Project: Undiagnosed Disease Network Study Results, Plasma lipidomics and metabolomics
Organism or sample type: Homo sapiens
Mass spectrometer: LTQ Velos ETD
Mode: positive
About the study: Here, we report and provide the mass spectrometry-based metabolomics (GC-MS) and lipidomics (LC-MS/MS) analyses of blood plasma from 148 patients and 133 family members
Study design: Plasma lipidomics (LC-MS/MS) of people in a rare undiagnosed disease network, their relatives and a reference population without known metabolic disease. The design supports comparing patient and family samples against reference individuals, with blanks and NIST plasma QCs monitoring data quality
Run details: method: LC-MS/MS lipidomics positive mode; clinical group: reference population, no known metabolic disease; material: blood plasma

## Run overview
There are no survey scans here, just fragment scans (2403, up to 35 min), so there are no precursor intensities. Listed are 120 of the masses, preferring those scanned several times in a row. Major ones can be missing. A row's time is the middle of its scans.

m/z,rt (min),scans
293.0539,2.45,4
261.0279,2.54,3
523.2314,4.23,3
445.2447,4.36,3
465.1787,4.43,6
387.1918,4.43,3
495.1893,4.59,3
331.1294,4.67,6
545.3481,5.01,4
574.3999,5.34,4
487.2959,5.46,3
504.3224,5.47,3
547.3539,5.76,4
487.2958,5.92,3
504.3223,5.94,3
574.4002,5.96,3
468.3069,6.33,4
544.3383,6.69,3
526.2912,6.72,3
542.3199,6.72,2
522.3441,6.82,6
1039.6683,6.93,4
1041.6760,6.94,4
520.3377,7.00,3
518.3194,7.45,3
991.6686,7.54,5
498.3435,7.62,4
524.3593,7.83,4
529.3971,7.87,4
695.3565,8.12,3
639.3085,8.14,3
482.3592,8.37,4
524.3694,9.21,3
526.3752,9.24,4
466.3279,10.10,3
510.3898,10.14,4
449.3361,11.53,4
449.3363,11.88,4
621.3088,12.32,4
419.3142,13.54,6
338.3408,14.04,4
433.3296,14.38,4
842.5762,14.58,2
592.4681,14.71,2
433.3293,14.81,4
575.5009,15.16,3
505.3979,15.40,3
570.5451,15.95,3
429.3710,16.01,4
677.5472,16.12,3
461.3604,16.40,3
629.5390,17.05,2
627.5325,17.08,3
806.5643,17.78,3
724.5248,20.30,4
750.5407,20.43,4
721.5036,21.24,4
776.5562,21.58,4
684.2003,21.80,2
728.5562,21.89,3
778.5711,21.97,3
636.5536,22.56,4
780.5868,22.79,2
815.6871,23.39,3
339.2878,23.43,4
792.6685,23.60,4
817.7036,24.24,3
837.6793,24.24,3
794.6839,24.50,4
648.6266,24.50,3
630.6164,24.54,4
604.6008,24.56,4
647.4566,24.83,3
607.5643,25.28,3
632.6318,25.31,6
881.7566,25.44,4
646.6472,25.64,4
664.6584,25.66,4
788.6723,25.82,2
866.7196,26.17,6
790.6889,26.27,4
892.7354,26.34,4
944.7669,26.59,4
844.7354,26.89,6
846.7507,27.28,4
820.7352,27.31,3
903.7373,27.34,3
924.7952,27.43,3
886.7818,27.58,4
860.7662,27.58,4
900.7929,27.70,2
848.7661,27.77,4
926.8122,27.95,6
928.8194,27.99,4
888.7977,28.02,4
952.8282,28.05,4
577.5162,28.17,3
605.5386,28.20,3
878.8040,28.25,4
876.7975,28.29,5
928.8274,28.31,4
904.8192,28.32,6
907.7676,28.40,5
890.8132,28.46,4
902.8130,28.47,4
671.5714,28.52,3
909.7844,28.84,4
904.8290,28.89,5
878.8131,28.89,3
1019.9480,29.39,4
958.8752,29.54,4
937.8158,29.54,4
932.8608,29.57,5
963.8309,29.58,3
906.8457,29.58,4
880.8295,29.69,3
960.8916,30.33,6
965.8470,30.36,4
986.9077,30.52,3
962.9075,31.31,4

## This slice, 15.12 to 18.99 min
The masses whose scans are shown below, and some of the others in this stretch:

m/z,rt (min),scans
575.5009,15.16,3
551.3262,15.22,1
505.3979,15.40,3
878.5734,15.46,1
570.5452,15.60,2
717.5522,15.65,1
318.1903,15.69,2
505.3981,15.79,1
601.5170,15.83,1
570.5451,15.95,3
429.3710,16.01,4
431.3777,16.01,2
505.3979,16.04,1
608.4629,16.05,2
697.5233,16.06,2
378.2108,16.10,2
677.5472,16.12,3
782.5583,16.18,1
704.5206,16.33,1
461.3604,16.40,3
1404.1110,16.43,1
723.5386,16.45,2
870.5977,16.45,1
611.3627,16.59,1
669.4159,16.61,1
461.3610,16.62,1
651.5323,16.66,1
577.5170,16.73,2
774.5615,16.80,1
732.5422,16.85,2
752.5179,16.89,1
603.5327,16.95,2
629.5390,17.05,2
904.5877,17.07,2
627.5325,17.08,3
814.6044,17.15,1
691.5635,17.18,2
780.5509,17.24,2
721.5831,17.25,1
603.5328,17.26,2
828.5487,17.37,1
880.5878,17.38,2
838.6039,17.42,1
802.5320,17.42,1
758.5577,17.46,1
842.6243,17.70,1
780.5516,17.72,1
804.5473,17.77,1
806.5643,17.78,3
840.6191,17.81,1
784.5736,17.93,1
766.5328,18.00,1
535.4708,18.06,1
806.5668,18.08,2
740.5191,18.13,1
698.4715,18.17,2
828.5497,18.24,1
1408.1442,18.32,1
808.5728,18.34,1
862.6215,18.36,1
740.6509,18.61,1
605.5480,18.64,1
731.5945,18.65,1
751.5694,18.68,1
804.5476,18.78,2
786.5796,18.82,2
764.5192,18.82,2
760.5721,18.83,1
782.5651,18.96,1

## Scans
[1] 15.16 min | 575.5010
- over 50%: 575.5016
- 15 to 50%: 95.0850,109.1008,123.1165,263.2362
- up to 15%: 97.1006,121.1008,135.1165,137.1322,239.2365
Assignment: Composition C37H67O4+; not identified further. Likely class: Glycerolipids.
Fragment ions:
- 575.5016: C37H67O4+ precursor
- 263.2362: C18H31O+
- 239.2365: C16H31O+
- 137.1322: C10H17+
- 135.1165: C10H15+
- 123.1165: C9H15+
- 121.1008: C9H13+
- 109.1008: C8H13+
- 97.1006: C7H13+
- 95.0850: C7H11+

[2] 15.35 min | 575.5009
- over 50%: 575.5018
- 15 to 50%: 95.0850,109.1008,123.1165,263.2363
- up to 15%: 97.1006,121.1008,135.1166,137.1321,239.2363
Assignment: Composition C37H67O4+; not identified further. Likely class: Glycerolipids.
Fragment ions:
- 575.5018: C37H67O4+ precursor
- 263.2363: C18H31O+
- 239.2363: C16H31O+
- 137.1321: C10H17+
- 135.1166: C10H15+
- 123.1165: C9H15+
- 121.1008: C9H13+
- 109.1008: C8H13+
- 97.1006: C7H13+
- 95.0850: C7H11+

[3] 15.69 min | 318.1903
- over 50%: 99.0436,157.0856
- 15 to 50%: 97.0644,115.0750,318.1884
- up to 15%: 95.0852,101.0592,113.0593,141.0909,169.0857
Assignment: Likely formula C15H24O6 ([M+NH4]+, ion C15H28NO6+).
Fragment ions:
- 318.1884: C15H28NO6+ precursor
- 169.0857: C9H13O3+ (C6H15NO3 lost)
- 157.0856: C8H13O3+ (C7H15NO3 lost)
- 141.0909: C8H13O2+ (C7H15NO4 lost)
- 115.0750: C6H11O2+
- 113.0593: C6H9O2+
- 101.0592: C5H9O2+
- 99.0436: C5H7O2+
- 97.0644: C6H9O+
- 95.0852: C7H11+

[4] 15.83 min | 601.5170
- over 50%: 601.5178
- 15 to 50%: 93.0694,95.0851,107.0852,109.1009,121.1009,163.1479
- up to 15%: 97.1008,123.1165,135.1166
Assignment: Likely formula C39H70O5 ([M+H-H2O]+, ion C39H69O4+).
Fragment ions:
- 601.5178: C39H69O4+ precursor
- 163.1479: C12H19+
- 135.1166: C10H15+
- 123.1165: C9H15+
- 121.1009: C9H13+
- 109.1009: C8H13+
- 107.0852: C8H11+
- 97.1008: C7H13+
- 95.0851: C7H11+
- 93.0694: C7H9+

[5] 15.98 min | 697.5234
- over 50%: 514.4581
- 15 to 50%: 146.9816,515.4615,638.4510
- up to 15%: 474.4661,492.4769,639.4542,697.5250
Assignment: [M+Na]+ of SM 32:1;O2, C37H75N2O6P.
Fragment ions:
- 697.5250: C37H75N2NaO6P+ precursor
- 638.4510: C34H66NNaO6P+ (C3H9N lost)
- 514.4581: C32H61NNaO2+ (C5H14NO4P lost)
- 146.9816: C2H5NaO4P+

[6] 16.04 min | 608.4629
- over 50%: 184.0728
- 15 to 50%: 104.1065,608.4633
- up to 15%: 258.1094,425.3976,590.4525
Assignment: [M+H]+ of LPC 24:0, C32H66NO7P (rule-based lipid annotation). The spectrum gives chain length, not branching or attachment site.
Fragment ions:
- 608.4633: C32H67NO7P+ precursor
- 590.4525: C32H65NO6P+ (H2O lost)
- 184.0728: C5H15NO4P+
- 104.1065: C5H14NO+

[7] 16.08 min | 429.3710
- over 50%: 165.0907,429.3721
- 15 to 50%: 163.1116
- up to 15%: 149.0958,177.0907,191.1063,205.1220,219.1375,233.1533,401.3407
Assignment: Composition C29H49O2+; not identified further.
Fragment ions:
- 429.3721: C29H49O2+ precursor
- 401.3407: C27H45O2+ (C2H4 lost)
- 233.1533: C15H21O2+ (C14H28 lost)
- 219.1375: C14H19O2+
- 205.1220: C13H17O2+
- 191.1063: C12H15O2+
- 177.0907: C11H13O2+
- 165.0907: C10H13O2+
- 163.1116: C11H15O+
- 149.0958: C10H13O+

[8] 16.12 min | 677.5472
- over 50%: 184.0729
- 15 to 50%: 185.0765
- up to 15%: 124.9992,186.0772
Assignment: Best ion formula, uncertain: C37H76N2O6P+. The selected precursor is its M+2 isotope peak.

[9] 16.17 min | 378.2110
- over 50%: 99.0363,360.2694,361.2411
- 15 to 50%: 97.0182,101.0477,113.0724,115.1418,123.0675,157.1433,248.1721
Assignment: Best ion formula, uncertain: C17H32NO8+. This scan alone may not settle the call.

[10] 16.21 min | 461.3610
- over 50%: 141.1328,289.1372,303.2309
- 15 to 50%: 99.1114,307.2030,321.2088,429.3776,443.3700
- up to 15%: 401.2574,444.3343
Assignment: Best ion formula, uncertain: C29H49O4+. This scan alone may not settle the call. Some main peaks are unassigned, so the spectrum may be mixed.

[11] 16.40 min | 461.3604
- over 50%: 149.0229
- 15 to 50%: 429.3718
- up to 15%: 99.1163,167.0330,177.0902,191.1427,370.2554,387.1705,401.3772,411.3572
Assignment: Best ion formula, uncertain: C29H49O4+.
Fragment ions:
- 177.0902: C11H13O2+
- 167.0330: C8H7O4+
- 149.0229: C8H5O3+
Candidates for C29H48O4 [M+H]+, with the chance of each:
- 2-henicosoxycarbonylbenzoic acid, CCCCCCCCCCCCCCCCCCCCCOC(=O)c1ccccc1C(=O)O (0.25)
- 1-O-decyl 2-O-undecyl benzene-1,2-dicarboxylate, CCCCCCCCCCCOC(=O)c1ccccc1C(=O)OCCCCCCCCCC (0.11)
- 2-O-heptan-2-yl 1-O-tetradecyl benzene-1,2-dicarboxylate, CCCCCCCCCCCCCCOC(=O)c1ccccc1C(=O)OC(C)CCCCC (0.04)
- 1-O-octyl 2-O-tridecyl benzene-1,2-dicarboxylate, CCCCCCCCCCCCCOC(=O)c1ccccc1C(=O)OCCCCCCCC (0.04)
- none of these (0.56)

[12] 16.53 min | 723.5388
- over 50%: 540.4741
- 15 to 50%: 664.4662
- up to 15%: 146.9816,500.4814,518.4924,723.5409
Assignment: A weak lead: SM 34:2;O2, C39H77N2O6P, [M+Na]+.
Fragment ions:
- 723.5409: C39H77N2NaO6P+ precursor
- 664.4662: C36H68NNaO6P+ (C3H9N lost)
- 146.9816: C2H5NaO4P+

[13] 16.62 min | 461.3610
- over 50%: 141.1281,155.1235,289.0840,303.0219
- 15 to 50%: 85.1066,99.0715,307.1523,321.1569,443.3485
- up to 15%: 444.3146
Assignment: Best ion formula, uncertain: C29H49O4+. This scan alone may not settle the call. Some main peaks are unassigned, so the spectrum may be mixed.

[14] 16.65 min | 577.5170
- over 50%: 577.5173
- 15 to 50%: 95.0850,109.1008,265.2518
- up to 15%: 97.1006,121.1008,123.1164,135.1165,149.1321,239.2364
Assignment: Composition C37H69O4+; not identified further.
Fragment ions:
- 577.5173: C37H69O4+ precursor
- 265.2518: C18H33O+
- 239.2364: C16H31O+
- 149.1321: C11H17+
- 135.1165: C10H15+
- 123.1164: C9H15+
- 121.1008: C9H13+
- 109.1008: C8H13+
- 97.1006: C7H13+
- 95.0850: C7H11+

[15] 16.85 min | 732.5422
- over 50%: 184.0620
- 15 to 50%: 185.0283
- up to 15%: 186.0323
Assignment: Best ion formula, uncertain: C40H77NO8P+. The selected precursor is its M+2 isotope peak.

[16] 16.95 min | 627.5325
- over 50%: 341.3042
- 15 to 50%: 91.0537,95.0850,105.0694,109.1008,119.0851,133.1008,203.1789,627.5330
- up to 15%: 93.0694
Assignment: Best ion formula, uncertain: C41H71O4+.
Fragment ions:
- 627.5330: C41H71O4+ precursor
- 341.3042: C21H41O3+
- 203.1789: C15H23+
- 133.1008: C10H13+
- 119.0851: C9H11+
- 109.1008: C8H13+
- 105.0694: C8H9+
- 95.0850: C7H11+
- 93.0694: C7H9+
- 91.0537: C7H7+

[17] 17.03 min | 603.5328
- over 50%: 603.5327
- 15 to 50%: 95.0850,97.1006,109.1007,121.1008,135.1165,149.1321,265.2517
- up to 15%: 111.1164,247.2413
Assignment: Likely formula C39H72O5 ([M+H-H2O]+, ion C39H71O4+). Likely class: Glycerolipids.
Fragment ions:
- 603.5327: C39H71O4+ precursor
- 265.2517: C18H33O+
- 247.2413: C18H31+
- 149.1321: C11H17+
- 135.1165: C10H15+
- 121.1008: C9H13+
- 111.1164: C8H15+
- 109.1007: C8H13+
- 97.1006: C7H13+
- 95.0850: C7H11+

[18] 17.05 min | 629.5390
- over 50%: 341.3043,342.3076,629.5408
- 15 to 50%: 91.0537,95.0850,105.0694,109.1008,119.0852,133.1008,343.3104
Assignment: Best ion formula, uncertain: C41H71O4+. The selected precursor is its M+2 isotope peak.

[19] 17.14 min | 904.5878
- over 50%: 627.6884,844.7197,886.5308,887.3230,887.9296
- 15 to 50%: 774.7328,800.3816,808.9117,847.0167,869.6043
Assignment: Best ion formula, uncertain: C47H87NO13P+. Some main peaks are unassigned, so the spectrum may be mixed.

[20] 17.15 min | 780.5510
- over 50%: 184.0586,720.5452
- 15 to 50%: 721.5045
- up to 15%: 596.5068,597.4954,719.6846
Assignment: Best ion formula, uncertain: C44H79NO8P+.
Fragment ions:
- 721.5045: C41H72NO7P+•
- 720.5452: C43H77O6P+•

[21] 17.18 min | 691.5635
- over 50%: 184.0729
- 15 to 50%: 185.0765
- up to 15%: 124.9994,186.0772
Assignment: Reads as inorganic or metal-containing ion. This scan alone may not settle the call.

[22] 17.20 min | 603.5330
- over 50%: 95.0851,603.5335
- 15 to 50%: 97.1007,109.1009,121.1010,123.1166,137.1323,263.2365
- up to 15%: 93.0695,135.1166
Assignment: Likely formula C39H72O5 ([M+H-H2O]+, ion C39H71O4+). Likely class: Glycerolipids.
Fragment ions:
- 603.5335: C39H71O4+ precursor
- 263.2365: C18H31O+
- 137.1323: C10H17+
- 135.1166: C10H15+
- 123.1166: C9H15+
- 121.1010: C9H13+
- 109.1009: C8H13+
- 97.1007: C7H13+
- 95.0851: C7H11+
- 93.0695: C7H9+

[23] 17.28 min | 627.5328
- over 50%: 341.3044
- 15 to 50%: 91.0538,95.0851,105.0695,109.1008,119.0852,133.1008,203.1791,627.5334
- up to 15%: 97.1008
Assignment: Best ion formula, uncertain: C41H71O4+.
Fragment ions:
- 627.5334: C41H71O4+ precursor
- 341.3044: C21H41O3+
- 203.1791: C15H23+
- 133.1008: C10H13+
- 119.0852: C9H11+
- 109.1008: C8H13+
- 105.0695: C8H9+
- 97.1008: C7H13+
- 95.0851: C7H11+
- 91.0538: C7H7+

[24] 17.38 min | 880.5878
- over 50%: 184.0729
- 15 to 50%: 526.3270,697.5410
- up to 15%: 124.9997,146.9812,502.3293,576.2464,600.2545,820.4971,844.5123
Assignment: Best ion formula, uncertain: C45H87NO13P+. This scan alone may not settle the call.
Fragment ions:
- 697.5410: C44H73O6+
- 502.3293: C26H49NO6P+
- 184.0729: C5H15NO4P+
- 124.9997: C2H6O4P+

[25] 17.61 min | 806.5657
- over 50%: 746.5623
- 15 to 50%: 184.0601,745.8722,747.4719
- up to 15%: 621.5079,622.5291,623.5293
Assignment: Best ion formula, uncertain: C46H81NO8P+.

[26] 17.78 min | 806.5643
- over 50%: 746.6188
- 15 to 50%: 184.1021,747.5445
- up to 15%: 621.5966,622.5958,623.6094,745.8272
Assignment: Best ion formula, uncertain: C46H81NO8P+. This scan alone may not settle the call. Some main peaks are unassigned, so the spectrum may be mixed.

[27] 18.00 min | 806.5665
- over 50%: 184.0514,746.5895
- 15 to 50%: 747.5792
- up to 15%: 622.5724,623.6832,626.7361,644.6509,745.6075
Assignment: Best ion formula, uncertain: C46H81NO8P+.

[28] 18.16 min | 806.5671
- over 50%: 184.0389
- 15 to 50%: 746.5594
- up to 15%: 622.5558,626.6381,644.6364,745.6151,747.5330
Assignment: Likely formula C46H80NO8P ([M+H]+, ion C46H81NO8P+).
Fragment ions:
- 747.5330: C44H76O7P+ (C2H5NO lost)
- 746.5594: C45H79O6P+•
- 184.0389: C11H6NO2+

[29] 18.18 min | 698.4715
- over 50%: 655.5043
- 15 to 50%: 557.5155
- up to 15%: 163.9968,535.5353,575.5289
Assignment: Composition C36H70NNaO8P+; not identified further. This scan alone may not settle the call.

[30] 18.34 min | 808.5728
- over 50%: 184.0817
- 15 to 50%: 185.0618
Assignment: Best ion formula, uncertain: C46H81NO8P+. The selected precursor is its M+2 isotope peak.

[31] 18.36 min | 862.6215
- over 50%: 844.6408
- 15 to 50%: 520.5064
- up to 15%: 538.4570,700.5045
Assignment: Composition C46H88NO13+; not identified further. This scan alone may not settle the call. Some main peaks are unassigned, so the spectrum may be mixed.

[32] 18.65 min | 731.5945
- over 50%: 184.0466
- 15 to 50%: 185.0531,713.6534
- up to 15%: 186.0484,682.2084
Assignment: Best ion formula, uncertain: C41H82N2O6P+. The selected precursor is its M+2 isotope peak.

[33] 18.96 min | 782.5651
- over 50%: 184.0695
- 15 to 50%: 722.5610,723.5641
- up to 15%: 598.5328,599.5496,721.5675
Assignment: Best ion formula, uncertain: C44H81NO8P+.

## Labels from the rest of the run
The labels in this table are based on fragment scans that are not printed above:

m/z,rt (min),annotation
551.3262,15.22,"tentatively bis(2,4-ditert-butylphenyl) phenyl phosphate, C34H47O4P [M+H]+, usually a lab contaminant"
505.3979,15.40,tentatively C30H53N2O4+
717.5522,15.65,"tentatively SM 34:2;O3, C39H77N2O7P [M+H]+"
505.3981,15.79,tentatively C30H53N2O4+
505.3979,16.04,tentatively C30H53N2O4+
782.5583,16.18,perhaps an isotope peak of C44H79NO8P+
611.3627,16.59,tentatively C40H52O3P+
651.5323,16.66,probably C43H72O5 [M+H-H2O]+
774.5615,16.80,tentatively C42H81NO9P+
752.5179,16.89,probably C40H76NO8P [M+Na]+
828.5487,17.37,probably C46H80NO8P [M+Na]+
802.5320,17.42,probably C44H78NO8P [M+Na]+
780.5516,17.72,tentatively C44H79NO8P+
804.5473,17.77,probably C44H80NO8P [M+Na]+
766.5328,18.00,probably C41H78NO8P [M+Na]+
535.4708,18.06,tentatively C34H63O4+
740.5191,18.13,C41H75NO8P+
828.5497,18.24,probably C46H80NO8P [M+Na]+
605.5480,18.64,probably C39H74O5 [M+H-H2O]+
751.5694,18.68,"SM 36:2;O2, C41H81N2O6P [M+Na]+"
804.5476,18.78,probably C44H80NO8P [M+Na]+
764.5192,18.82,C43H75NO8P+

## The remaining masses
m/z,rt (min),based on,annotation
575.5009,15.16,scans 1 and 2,C37H67O4+
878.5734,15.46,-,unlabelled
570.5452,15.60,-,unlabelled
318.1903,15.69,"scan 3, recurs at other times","probably C15H24O6 [M+NH4]+ (perhaps background, or a peak's tail)"
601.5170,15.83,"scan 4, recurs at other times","probably C39H70O5 [M+H-H2O]+ (perhaps background, or a peak's tail)"
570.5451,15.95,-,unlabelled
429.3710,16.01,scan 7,C29H49O2+
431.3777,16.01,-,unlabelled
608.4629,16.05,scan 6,"LPC 24:0, C32H66NO7P [M+H]+"
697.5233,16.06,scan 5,"SM 32:1;O2, C37H75N2O6P [M+Na]+"
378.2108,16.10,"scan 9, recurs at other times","tentatively C17H32NO8+ (perhaps background, or a peak's tail)"
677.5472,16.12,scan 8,perhaps an isotope peak of C37H76N2O6P+
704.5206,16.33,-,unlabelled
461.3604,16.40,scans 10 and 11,tentatively C29H49O4+ (the spectrum may be mixed)
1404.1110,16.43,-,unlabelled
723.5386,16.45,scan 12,"tentatively SM 34:2;O2, C39H77N2O6P [M+Na]+"
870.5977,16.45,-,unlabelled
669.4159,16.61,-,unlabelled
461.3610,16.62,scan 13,tentatively C29H49O4+ (the spectrum may be mixed)
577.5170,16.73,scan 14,C37H69O4+
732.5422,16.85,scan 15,perhaps an isotope peak of C40H77NO8P+
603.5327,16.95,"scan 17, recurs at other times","probably C39H72O5 [M+H-H2O]+ (perhaps background, or a peak's tail)"
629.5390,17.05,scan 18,perhaps an isotope peak of C41H71O4+
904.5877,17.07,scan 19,tentatively C47H87NO13P+ (the spectrum may be mixed)
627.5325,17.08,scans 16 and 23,tentatively C41H71O4+
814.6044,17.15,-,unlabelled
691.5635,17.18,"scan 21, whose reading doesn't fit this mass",unlabelled
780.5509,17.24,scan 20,tentatively C44H79NO8P+
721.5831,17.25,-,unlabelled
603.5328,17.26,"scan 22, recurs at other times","probably C39H72O5 [M+H-H2O]+ (perhaps background, or a peak's tail)"
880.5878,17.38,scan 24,tentatively C45H87NO13P+
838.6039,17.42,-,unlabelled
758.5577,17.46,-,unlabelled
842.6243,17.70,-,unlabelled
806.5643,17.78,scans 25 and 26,tentatively C46H81NO8P+
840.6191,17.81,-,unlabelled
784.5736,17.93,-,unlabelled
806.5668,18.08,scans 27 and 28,probably C46H80NO8P [M+H]+
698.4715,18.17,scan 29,probably C36H70NNaO8P+
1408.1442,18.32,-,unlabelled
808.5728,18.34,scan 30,perhaps an isotope peak of C46H81NO8P+
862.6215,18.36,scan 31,probably C46H88NO13+ (the spectrum may be mixed)
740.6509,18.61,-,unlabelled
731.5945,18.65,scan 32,perhaps an isotope peak of C41H82N2O6P+
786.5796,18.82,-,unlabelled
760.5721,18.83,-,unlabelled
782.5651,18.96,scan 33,tentatively C44H81NO8P+